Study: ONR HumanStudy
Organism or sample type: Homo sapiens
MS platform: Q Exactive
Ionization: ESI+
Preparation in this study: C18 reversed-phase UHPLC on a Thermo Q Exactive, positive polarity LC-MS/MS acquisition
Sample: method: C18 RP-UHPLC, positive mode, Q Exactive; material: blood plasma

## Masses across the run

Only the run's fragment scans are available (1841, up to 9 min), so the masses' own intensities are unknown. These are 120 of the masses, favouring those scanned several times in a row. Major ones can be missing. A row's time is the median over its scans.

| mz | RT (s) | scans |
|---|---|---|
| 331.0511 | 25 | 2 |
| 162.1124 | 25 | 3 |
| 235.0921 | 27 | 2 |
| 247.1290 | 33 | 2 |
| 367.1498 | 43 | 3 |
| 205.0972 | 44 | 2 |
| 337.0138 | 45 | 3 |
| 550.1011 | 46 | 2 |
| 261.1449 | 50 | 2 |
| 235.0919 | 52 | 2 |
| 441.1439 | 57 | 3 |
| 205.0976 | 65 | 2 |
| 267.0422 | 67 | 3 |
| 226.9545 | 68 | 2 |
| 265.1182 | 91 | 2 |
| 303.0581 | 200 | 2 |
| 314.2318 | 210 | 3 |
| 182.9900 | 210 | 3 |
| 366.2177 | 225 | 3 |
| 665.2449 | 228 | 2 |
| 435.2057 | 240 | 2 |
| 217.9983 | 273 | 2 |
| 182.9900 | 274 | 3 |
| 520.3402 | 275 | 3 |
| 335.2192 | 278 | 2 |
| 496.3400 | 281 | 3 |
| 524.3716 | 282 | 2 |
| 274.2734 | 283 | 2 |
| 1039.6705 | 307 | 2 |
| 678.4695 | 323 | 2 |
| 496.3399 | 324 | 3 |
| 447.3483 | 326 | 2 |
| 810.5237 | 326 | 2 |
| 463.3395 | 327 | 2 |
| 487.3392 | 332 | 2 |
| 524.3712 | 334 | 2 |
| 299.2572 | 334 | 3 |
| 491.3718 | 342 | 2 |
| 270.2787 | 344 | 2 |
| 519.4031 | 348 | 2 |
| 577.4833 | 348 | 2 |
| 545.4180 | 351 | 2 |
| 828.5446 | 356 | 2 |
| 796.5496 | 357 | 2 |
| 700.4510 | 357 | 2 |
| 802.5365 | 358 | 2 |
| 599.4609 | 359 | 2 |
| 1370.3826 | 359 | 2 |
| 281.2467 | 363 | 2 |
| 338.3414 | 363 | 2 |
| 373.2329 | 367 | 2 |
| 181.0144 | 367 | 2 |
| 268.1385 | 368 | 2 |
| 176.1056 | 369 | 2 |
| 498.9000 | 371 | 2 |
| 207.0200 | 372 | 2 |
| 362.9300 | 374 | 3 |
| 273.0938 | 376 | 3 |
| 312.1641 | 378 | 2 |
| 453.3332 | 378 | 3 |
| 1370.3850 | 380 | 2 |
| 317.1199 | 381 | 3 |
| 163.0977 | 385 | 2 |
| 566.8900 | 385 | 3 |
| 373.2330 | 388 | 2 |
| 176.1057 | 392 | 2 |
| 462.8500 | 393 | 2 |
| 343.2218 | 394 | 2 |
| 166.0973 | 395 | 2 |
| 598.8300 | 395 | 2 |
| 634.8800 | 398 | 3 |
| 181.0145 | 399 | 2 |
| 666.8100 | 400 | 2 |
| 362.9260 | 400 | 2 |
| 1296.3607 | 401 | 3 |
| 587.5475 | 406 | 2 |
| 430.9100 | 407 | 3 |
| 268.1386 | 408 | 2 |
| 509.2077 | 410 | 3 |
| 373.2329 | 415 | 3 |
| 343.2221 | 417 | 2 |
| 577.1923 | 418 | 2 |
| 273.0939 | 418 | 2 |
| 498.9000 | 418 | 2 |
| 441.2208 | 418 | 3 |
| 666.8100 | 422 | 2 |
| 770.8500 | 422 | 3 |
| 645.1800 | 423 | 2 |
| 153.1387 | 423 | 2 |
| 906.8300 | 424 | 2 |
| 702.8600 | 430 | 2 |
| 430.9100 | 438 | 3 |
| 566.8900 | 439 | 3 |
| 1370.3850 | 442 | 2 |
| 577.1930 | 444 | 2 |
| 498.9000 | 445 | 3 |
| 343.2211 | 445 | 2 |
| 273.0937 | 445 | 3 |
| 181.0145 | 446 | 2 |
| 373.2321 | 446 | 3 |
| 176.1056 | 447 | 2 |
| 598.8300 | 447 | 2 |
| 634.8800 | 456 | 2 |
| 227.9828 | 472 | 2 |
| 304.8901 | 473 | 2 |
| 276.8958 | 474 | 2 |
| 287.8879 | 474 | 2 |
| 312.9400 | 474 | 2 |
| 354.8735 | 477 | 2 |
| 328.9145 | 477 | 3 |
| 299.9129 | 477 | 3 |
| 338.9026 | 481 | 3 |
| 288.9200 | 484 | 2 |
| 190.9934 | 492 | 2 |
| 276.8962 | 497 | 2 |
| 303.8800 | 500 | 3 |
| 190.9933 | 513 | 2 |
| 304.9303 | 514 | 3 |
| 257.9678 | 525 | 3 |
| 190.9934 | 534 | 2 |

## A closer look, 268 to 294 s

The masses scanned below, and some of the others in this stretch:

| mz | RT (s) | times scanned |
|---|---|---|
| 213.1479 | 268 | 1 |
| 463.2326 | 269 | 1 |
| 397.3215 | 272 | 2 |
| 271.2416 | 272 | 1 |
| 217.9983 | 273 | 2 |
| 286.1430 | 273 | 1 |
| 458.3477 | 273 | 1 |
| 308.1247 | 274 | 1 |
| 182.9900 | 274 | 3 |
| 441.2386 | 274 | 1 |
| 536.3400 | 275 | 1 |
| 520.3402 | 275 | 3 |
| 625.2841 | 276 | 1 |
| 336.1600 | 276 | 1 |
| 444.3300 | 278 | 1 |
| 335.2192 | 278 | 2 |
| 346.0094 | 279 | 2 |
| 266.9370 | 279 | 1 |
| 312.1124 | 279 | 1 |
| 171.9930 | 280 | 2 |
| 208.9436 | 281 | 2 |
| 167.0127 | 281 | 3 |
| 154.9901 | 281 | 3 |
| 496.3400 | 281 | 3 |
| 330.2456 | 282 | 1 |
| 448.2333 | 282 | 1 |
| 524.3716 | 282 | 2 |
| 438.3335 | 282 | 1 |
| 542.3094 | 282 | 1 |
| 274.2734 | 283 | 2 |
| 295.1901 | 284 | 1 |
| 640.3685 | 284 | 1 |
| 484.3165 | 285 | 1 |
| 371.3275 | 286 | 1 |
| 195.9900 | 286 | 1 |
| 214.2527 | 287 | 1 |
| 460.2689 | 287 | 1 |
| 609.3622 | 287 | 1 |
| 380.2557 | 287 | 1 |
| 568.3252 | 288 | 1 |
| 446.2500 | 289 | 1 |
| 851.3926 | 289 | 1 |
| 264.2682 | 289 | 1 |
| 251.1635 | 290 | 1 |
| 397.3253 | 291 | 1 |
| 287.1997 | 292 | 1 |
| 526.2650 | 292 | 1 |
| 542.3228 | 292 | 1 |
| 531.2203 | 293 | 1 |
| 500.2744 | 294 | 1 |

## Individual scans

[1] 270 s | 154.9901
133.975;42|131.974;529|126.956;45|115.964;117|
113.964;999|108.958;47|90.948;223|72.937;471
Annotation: Reads as inorganic or metal-containing ion. Confidence 0.80.

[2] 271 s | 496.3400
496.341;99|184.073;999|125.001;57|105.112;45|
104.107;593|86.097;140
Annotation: Assigned product ions: 184.073 C5H15NO4P+, 104.107 C5H14NO+, 86.097 C5H12N+. [M+H]+ of LPC 16:0, C24H50NO7P (rule-based lipid annotation).

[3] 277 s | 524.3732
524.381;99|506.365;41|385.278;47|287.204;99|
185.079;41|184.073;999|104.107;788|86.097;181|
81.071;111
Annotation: Assigned product ions: 184.073 C5H15NO4P+, 104.107 C5H14NO+, 86.097 C5H12N+, 81.071 C6H9+. Level 3: LPC 18:0 | C26H54NO7P | [M+H]+. Branching and the place of the chain on the backbone are not determined.

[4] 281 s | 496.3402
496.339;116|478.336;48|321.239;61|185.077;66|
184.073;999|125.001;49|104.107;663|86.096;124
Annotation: Fragment formulas: 184.073 C5H15NO4P+, 104.107 C5H14NO+, 86.096 C5H12N+. lysophosphatidylcholine; LPC 16:0; C24H50NO7P; [M+H]+. Branching and the place of the chain on the backbone are not determined.

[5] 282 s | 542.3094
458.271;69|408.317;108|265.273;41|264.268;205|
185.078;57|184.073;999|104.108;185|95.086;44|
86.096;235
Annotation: Tentative composition C24H49NO10P+. This scan alone may not settle the call. Confidence 0.71.

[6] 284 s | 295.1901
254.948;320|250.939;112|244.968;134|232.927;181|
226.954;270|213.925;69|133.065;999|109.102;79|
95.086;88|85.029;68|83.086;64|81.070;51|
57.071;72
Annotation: Composition C17H27O4+; not identified further. This scan alone may not settle the call. Some main peaks are unassigned, so the spectrum may be mixed.

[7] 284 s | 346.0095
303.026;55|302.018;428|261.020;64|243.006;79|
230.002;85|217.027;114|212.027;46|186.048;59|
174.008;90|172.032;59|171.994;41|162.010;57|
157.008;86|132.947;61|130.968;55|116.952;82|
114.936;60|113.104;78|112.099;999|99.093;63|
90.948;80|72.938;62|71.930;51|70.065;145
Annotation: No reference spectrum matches. Formula: undetermined. Mass differences fit CO2 to 302.018. Small ions: 99.093 C5H11N2+, 70.065 C4H8N+.

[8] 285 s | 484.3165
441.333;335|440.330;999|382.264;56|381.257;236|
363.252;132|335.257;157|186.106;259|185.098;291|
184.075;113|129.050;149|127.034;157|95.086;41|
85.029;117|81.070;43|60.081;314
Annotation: Tentative composition C25H46N3O4S+. Confidence 0.63.
Possible structures for C25H46N3O4S [M]+ (probability):
CCCCCCCCCCCCCCC(Sc1ncc(CC(C(=O)O)[N+](C)(C)C)[nH]1)C(=O)O (in silico) 14%
something else 86%

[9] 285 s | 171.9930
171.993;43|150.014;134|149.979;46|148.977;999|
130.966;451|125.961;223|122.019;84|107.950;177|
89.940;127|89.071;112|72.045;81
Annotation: Reads as inorganic or metal-containing ion. Confidence 0.80.

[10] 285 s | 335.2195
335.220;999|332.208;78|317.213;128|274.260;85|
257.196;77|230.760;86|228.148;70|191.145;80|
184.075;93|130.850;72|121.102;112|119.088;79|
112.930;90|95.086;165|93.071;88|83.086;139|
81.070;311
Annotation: C18H32NaO4+; most likely C18H32O4 as [M+Na]+. No structure assigned. This scan alone may not settle the call. Confidence 0.90.

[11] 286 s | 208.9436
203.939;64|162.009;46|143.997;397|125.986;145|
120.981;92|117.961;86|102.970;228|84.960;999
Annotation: Reads as inorganic or metal-containing ion. Confidence 0.80.

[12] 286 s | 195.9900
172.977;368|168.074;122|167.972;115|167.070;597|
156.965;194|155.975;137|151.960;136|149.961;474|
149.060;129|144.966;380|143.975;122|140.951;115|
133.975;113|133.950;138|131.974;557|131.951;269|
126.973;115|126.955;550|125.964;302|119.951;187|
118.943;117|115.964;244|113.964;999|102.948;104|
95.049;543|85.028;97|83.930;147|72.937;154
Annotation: Reads as inorganic or metal-containing ion. Confidence 0.80.

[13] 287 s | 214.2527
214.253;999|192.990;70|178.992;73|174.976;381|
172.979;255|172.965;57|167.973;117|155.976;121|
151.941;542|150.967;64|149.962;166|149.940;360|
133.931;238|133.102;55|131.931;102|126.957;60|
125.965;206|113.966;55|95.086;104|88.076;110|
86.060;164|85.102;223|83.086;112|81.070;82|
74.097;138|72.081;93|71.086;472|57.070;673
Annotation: Composition C14H32N+; not identified further. Some main peaks are unassigned, so the spectrum may be mixed.

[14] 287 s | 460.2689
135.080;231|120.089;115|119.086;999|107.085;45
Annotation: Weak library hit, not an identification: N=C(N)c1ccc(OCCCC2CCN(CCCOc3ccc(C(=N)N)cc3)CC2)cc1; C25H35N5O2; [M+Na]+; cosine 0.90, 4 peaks. Formula: undetermined. Small ions: 119.086 C9H11+.

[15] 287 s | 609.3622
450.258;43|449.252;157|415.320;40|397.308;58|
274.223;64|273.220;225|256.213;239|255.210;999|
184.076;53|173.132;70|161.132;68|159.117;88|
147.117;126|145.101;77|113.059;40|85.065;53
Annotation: Fragments: 273.220 C19H29O+, 255.210 C19H27+. C33H53O10+; most likely C33H52O10 as [M+H]+. No structure assigned. Confidence 0.97.

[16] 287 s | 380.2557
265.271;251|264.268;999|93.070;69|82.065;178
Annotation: Likely the lipid SPBP 18:1;O2 (C18H38NO5P, [M+H]+).

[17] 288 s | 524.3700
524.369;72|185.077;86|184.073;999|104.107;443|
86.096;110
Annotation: Peaks explained: 184.073 C5H15NO4P+, 104.107 C5H14NO+, 86.096 C5H12N+. [M+H]+ of LPC 18:0, C26H54NO7P (rule-based lipid annotation).

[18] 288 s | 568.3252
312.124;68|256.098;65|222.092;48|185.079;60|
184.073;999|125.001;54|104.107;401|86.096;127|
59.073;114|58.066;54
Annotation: A weak lead: PC 18:1;O2, C26H50NO10P, [M+H]+. Confidence 0.65.

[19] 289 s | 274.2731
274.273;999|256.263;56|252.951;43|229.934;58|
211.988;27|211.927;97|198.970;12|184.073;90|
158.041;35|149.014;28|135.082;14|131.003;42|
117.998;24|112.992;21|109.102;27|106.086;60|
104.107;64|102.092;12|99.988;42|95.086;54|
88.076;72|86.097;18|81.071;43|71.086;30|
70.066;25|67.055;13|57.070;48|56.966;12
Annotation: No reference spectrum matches. Formula: undetermined. Mass differences fit H2O to 256.263. Small ions: 106.086 C4H12NO2+, 104.107 C5H14NO+, 88.076 C4H10NO+, 71.086 C5H11+, 57.070 C4H9+. Commonly read as 104.107 (choline), though other structures fit.

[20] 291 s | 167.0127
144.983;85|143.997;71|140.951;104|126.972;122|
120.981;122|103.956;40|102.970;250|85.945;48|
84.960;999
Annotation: Reads as inorganic or metal-containing ion. Confidence 0.80.

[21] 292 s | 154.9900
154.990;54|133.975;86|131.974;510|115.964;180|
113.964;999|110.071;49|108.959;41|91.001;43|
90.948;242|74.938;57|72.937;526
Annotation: Reads as inorganic or metal-containing ion. Confidence 0.80.

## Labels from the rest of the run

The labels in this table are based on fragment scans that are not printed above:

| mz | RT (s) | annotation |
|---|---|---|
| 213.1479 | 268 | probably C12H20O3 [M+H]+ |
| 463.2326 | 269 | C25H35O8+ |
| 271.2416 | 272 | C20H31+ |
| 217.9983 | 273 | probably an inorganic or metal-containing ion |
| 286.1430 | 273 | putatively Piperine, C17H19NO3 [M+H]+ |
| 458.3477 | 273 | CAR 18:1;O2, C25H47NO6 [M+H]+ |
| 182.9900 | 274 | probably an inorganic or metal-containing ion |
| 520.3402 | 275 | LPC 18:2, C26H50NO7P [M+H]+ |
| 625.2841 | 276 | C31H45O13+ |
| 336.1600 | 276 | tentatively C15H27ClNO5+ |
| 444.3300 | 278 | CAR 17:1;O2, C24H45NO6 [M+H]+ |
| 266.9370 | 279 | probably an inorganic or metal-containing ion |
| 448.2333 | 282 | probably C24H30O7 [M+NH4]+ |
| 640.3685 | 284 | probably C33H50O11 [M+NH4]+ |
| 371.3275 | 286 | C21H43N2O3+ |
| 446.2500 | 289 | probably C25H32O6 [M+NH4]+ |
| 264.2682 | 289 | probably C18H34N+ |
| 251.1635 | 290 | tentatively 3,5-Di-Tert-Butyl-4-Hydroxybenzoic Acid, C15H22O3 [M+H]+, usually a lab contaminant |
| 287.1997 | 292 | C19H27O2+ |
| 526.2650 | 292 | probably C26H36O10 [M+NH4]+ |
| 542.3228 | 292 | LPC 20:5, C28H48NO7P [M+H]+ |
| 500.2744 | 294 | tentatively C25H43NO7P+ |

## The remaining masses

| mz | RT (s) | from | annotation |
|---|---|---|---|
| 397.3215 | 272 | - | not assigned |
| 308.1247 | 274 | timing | probably [M+Na]+ of the molecule that gives 286.1430 (putatively Piperine) |
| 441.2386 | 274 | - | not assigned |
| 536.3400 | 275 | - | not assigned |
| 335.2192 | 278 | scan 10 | probably C18H32O4 [M+Na]+ |
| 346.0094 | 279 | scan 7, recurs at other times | not assigned (perhaps background, or a peak's tail) |
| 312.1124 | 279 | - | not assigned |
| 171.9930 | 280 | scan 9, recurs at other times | probably an inorganic or metal-containing ion (perhaps background, or a peak's tail) |
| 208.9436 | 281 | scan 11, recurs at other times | probably an inorganic or metal-containing ion (perhaps background, or a peak's tail) |
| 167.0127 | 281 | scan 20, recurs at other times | probably an inorganic or metal-containing ion (perhaps background, or a peak's tail) |
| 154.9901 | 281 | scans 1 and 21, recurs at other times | probably an inorganic or metal-containing ion (perhaps background, or a peak's tail) |
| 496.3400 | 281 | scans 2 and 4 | LPC 16:0, C24H50NO7P [M+H]+ |
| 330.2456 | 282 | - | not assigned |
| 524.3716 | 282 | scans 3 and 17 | LPC 18:0, C26H54NO7P [M+H]+ |
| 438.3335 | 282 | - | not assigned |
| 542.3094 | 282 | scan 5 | tentatively C24H49NO10P+ |
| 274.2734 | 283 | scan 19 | not assigned |
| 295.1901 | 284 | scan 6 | probably C17H27O4+ (the spectrum may be mixed) |
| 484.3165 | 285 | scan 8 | tentatively C25H46N3O4S+ |
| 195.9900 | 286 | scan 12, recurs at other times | probably an inorganic or metal-containing ion (perhaps background, or a peak's tail) |
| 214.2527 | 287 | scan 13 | probably C14H32N+ (the spectrum may be mixed) |
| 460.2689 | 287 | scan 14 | not assigned |
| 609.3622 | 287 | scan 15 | probably C33H52O10 [M+H]+ |
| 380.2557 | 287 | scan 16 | likely SPBP 18:1;O2, C18H38NO5P [M+H]+ |
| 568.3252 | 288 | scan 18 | tentatively PC 18:1;O2, C26H50NO10P [M+H]+ |
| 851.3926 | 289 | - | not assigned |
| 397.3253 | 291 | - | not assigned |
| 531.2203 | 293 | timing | probably [M+Na]+ of the molecule that gives 526.2650 (C26H36O10) |

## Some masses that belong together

- At 273 s, 2 masses probably come from one molecule, putatively Piperine (C17H19NO3): 286.1430 [M+H]+ and 308.1247 [M+Na]+.
- At 292 s, 2 masses probably come from one molecule, C26H36O10: 526.2650 [M+NH4]+ and 531.2203 [M+Na]+.